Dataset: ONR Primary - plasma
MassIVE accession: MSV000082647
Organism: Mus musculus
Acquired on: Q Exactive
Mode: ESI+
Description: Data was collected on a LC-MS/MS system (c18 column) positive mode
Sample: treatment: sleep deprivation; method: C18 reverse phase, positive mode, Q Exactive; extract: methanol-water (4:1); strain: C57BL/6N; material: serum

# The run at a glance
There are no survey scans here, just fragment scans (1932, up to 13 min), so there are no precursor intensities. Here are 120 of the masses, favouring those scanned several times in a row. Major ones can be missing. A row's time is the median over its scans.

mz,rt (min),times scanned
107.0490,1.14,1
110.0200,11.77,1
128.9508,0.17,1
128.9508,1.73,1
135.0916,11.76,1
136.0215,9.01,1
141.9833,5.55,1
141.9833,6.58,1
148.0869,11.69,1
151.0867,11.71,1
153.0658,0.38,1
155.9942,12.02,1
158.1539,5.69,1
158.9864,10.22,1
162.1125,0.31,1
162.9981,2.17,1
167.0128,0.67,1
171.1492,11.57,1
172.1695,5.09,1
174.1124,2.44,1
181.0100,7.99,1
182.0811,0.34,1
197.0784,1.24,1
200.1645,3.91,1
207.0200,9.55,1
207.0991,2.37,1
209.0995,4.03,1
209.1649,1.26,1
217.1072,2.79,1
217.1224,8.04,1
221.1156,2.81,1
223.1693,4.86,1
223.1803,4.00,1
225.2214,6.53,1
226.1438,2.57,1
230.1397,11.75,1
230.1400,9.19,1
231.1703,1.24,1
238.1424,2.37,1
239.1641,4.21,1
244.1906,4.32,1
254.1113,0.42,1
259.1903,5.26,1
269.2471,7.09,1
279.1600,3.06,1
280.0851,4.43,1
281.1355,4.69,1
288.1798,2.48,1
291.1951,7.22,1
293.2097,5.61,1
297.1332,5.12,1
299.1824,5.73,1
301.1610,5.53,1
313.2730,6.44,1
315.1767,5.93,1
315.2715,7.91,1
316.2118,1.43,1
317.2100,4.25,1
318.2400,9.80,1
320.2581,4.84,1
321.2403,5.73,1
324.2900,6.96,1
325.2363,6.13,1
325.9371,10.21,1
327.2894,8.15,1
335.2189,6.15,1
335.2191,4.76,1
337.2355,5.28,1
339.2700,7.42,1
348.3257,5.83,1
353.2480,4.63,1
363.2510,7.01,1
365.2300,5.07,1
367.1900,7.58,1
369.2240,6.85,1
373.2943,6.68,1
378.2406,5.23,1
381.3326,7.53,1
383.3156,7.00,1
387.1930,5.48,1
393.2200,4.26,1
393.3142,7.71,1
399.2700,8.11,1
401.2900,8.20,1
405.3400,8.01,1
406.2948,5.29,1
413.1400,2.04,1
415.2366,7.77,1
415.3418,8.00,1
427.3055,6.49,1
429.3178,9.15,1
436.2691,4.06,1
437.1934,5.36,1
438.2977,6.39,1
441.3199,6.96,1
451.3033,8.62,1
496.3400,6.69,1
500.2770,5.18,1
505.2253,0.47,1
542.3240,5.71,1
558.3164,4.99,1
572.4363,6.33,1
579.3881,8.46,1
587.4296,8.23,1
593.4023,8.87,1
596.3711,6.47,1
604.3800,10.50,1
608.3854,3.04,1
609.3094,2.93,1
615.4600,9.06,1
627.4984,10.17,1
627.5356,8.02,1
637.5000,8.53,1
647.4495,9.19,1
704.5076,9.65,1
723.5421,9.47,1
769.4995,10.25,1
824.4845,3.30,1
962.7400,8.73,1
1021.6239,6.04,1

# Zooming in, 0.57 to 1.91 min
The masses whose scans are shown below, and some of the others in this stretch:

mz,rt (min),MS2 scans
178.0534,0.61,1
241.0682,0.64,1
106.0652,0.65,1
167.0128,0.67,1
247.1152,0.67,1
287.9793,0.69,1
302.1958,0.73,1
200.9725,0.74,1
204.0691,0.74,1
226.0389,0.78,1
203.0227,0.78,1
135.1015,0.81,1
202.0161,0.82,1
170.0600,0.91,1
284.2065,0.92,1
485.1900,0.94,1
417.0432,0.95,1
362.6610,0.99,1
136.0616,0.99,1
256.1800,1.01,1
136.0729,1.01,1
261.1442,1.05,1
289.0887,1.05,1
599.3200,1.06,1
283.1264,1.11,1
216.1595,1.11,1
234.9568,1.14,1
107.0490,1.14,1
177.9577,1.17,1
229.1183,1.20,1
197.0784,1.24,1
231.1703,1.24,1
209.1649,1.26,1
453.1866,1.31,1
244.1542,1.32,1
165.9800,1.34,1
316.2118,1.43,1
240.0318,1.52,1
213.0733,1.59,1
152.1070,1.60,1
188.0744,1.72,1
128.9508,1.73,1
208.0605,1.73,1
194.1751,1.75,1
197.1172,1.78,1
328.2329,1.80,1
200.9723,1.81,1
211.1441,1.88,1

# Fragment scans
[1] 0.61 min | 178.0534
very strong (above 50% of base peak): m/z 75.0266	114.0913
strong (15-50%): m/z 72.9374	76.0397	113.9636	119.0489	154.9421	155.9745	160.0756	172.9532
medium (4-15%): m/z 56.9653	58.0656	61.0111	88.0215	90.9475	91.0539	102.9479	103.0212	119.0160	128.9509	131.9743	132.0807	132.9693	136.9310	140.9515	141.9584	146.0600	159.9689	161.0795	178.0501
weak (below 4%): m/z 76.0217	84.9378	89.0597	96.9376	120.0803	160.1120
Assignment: C6H12NO3S+; most likely C6H11NO3S as [M+H]+. No structure assigned.

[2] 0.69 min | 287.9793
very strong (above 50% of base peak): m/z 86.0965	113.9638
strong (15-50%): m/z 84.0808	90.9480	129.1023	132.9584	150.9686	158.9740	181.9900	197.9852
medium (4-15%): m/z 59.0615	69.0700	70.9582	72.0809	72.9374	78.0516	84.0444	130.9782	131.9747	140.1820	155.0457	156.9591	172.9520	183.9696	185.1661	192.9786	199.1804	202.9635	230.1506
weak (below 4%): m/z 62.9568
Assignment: Reads as iron adduct ion (FeC8H10NO7+). Confidence 0.65.

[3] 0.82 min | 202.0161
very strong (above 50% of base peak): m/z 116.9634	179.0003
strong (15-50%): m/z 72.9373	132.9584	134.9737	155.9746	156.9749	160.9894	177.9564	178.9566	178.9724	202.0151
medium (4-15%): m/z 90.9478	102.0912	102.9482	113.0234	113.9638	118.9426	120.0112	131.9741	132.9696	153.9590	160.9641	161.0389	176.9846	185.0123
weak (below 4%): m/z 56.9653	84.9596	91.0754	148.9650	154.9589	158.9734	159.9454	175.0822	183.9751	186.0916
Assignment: Reads as inorganic or metal-containing ion. Confidence 0.80.

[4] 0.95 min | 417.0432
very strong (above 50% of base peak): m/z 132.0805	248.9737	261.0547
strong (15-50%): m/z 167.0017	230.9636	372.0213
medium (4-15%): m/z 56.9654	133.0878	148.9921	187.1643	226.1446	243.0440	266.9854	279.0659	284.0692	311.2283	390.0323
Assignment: Precursor loses CH3NO to 372.0213. By mass alone: 132.0805 C9H10N+.

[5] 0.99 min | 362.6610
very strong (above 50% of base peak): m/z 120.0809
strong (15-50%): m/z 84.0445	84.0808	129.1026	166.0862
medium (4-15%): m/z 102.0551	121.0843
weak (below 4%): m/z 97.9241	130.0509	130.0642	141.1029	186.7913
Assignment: By mass alone: 129.1026 C6H13N2O+, 120.0809 C8H10N+, 102.0551 C4H8NO2+, 84.0808 C5H10N+, 84.0445 C4H6NO+.

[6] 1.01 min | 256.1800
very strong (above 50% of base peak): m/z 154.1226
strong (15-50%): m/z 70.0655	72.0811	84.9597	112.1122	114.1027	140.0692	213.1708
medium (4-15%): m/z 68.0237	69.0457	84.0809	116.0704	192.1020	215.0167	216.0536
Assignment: By mass alone: 114.1027 C5H12N3+, 112.1122 C7H14N+, 84.0809 C5H10N+, 72.0811 C4H10N+, 70.0655 C4H8N+.

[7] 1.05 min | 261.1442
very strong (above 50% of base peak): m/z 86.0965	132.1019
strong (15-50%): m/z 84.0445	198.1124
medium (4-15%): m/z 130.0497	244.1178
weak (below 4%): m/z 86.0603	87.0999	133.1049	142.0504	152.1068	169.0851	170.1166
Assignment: [M+H]+ of gamma-Glutamylleucine (C11H20N2O5); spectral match. CC(C)CC(N=C(O)CCC(N)C(=O)O)C(=O)O Stereochemistry is not determined. Belongs to Carboxylic acids and derivatives.
Annotated peaks:
84.0445 = C4H6NO+
86.0603 = C4H8NO+
86.0965 = C5H12N+
130.0497 = C5H8NO3+
132.1019 = C6H14NO2+
142.0504 = C6H8NO3+
152.1068 = C9H14NO+
169.0851 = C9H13O3+
170.1166 = C9H16NO2+
198.1124 = C10H16NO3+
244.1178 = C11H18NO5+

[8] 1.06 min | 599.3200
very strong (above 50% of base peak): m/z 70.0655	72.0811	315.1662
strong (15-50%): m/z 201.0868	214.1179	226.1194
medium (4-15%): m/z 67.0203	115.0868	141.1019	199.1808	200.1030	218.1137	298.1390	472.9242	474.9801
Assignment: By mass alone: 141.1019 C7H13N2O+, 115.0868 C5H11N2O+, 72.0811 C4H10N+, 70.0655 C4H8N+.

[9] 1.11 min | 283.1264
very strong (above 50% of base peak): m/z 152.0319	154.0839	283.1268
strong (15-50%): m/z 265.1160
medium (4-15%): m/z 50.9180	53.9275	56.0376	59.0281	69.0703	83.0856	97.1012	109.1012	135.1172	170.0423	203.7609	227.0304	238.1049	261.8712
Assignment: Elutes with scan 7, and together they fit one molecule, C11H20N2O5, as [M+H]+ there and [M+Na]+ here. Tentatively gamma-Glutamylleucine, CC(C)CC(NC(=O)CCC(N)C(=O)O)C(=O)O or a related isomer (C11H20N2O5, [M+Na]+). Confidence 0.51. Likely class: Carboxylic acids and derivatives.
Annotated peaks:
69.0703 = C5H9+
83.0856 = C6H11+
97.1012 = C7H13+
109.1012 = C8H13+
135.1172 = C10H15+
152.0319 = C5H7NNaO3+
154.0839 = C6H13NNaO2+
170.0423 = C5H9NNaO4+
238.1049 = C10H17NNaO4+
265.1160 = C11H18N2NaO4+
283.1268 = precursor
Candidates for C11H20N2O5 [M+Na]+, with the chance of each:
0.14 gamma-Glutamylleucine, CC(C)CC(NC(=O)CCC(N)C(=O)O)C(=O)O
0.05 gamma-Glu-Ile, CCC(C)C(NC(=O)CCC(N)C(=O)O)C(=O)O
0.81 none of these

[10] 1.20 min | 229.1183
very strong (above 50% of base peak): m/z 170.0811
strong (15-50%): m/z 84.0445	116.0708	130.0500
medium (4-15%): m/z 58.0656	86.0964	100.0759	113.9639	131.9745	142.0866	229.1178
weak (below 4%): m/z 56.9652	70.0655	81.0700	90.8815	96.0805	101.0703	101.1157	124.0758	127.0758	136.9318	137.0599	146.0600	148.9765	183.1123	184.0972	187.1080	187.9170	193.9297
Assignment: Composition C10H17N2O4+; not identified further. Confidence 0.94. Likely class: Carboxylic acids and derivatives.
Annotated peaks:
58.0656 = C3H8N+
84.0445 = C4H6NO+
86.0964 = C5H12N+
100.0759 = C5H10NO+
116.0708 = C5H10NO2+
130.0500 = C5H8NO3+
142.0866 = C7H12NO2+
170.0811 = C8H12NO3+
229.1178 = precursor

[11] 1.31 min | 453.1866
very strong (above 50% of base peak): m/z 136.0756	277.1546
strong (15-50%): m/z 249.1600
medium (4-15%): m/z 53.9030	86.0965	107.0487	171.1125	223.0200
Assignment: C21H29N2O9+; most likely C21H28N2O9 as [M+H]+. No structure assigned. Confidence 0.97. Likely class: Organooxygen compounds.
Annotated peaks:
86.0965 = C5H12N+
107.0487 = C7H7O+
136.0756 = C8H10NO+
171.1125 = C8H15N2O2+
223.0200 = C5H7N2O8+
249.1600 = C14H21N2O2+
277.1546 = C15H21N2O3+
Candidates for C21H28N2O9 [M+H]+, with the chance of each:
0.16 CC(C)CC1NC(=O)C(Cc2ccc(OC3OC(C(=O)O)C(O)C(O)C3O)cc2)NC1=O (in silico)
0.05 CCC(C)C1NC(=O)C(Cc2ccc(OC3OC(C(=O)O)C(O)C(O)C3O)cc2)NC1=O (in silico)
0.79 none of these

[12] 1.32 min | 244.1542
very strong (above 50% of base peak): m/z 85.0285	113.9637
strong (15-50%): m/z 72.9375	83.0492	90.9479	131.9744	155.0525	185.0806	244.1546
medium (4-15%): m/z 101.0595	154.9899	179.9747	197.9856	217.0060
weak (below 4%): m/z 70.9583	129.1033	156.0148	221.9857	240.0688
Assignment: Composition C12H22NO4+; not identified further. Much of the strong signal is not assigned to this ion.

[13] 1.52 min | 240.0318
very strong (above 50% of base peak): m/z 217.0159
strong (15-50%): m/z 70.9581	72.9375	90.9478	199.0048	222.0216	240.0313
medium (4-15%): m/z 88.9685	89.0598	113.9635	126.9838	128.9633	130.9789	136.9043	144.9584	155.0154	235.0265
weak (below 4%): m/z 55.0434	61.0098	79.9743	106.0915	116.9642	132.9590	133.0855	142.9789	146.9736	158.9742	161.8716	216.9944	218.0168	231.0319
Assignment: Reads as iron adduct ion (FeC9H14NO3+). Confidence 0.94.

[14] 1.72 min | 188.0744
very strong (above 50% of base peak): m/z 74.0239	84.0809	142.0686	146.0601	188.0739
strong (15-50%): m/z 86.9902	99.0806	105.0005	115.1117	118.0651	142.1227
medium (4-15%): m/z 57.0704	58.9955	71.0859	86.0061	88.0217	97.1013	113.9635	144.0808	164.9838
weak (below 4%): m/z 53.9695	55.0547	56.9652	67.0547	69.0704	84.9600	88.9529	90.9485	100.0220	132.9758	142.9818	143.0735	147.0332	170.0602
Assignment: Composition C8H14NO2S+; not identified further. Confidence 0.99. Likely class: Carboxylic acids and derivatives.
Annotated peaks:
57.0704 = C4H9+
58.9955 = C2H3S+
71.0859 = C5H11+
74.0239 = C2H4NO2+
84.0809 = C5H10N+
86.0061 = C3H4NS+
86.9902 = C3H3OS+
88.0217 = C3H6NS+
97.1013 = C7H13+
99.0806 = C6H11O+
105.0005 = C3H5O2S+
118.0651 = C8H8N+
142.0686 = C7H12NS+
188.0739 = precursor
Candidates for C8H13NO2S [M+H]+, with the chance of each:
0.17 CC(C)CC1=NC(C(=O)O)CS1
0.16 CCCCC1=NC(C(=O)O)CS1 (in silico)
0.10 2-butan-2-yl-4,5-dihydro-1,3-thiazole-4-carboxylic acid, CCC(C)C1=NC(C(=O)O)CS1
0.04 2-tert-butyl-4,5-dihydro-1,3-thiazole-4-carboxylic acid, CC(C)(C)C1=NC(C(=O)O)CS1
0.53 none of these

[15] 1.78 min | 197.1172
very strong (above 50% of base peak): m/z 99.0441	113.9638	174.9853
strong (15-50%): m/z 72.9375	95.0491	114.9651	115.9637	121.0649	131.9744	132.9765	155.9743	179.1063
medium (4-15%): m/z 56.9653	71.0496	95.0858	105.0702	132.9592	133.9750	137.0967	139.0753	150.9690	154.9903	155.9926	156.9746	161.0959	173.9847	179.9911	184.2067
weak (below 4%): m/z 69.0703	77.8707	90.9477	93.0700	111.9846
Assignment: Best ion formula, uncertain: C11H17O3+. This spectrum alone may not be enough to confirm it. Much of the strong signal is not assigned to this ion.

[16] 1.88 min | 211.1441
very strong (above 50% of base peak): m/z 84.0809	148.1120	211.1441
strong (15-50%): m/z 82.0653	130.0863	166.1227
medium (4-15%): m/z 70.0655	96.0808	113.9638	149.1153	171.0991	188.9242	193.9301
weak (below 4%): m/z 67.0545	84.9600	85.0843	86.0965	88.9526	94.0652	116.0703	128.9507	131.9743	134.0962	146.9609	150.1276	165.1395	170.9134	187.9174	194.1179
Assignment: Composition C11H19N2O2+; not identified further. Confidence 1.00. Likely class: Carboxylic acids and derivatives.
Annotated peaks:
70.0655 = C4H8N+
82.0653 = C5H8N+
84.0809 = C5H10N+
96.0808 = C6H10N+
130.0863 = C6H12NO2+
148.1120 = C10H14N+
166.1227 = C10H16NO+
211.1441 = precursor

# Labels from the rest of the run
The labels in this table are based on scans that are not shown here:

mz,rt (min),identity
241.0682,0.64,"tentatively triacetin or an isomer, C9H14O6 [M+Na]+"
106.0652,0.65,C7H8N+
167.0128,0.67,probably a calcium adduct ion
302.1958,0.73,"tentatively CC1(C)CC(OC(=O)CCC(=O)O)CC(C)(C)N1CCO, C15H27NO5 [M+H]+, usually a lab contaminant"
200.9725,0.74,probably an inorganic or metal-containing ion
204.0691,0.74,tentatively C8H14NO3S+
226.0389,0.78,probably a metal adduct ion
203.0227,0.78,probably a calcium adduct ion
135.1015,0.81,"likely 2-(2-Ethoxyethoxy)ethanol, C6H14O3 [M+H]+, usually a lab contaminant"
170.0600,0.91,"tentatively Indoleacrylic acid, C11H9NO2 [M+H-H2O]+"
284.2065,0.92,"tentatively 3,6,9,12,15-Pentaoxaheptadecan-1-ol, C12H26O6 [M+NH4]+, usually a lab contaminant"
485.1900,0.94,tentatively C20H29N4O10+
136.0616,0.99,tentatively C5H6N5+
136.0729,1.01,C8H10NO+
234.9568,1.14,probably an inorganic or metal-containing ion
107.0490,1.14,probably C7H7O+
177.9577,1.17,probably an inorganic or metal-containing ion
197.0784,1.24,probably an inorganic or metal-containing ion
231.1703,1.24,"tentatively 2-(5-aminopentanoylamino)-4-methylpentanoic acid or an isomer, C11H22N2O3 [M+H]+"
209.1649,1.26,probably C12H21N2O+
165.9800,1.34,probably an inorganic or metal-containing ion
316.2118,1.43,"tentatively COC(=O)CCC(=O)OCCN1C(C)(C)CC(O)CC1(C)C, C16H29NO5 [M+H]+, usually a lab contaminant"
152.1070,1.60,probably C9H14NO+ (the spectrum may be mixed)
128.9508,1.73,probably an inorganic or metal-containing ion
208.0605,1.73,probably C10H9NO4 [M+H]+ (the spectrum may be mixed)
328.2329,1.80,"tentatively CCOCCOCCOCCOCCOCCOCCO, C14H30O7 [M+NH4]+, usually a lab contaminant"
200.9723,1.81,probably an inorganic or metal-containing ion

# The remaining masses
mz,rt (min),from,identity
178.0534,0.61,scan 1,probably C6H11NO3S [M+H]+
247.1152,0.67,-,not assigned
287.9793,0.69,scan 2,probably an iron adduct ion
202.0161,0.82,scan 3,probably an inorganic or metal-containing ion
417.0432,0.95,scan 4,not assigned
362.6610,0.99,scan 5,not assigned
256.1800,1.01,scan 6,not assigned
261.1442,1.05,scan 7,"putatively gamma-Glutamylleucine or an isomer, C11H20N2O5 [M+H]+"
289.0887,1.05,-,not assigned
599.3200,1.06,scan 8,not assigned
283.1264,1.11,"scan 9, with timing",probably [M+Na]+ of the molecule that gives 261.1442 (putatively gamma-Glutamylleucine or an isomer)
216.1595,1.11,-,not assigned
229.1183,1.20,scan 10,C10H17N2O4+
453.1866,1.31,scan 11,probably C21H28N2O9 [M+H]+
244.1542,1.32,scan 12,probably C12H22NO4+ (the spectrum may be mixed)
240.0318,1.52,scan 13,probably an iron adduct ion
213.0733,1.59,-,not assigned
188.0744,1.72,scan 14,C8H14NO2S+
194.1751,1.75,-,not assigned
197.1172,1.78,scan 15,tentatively C11H17O3+ (the spectrum may be mixed)
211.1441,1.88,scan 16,C11H19N2O2+

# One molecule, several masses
- At 1.05 min, 2 masses probably come from one molecule, putatively gamma-Glutamylleucine or an isomer (C11H20N2O5): 261.1442 [M+H]+ and 283.1264 [M+Na]+.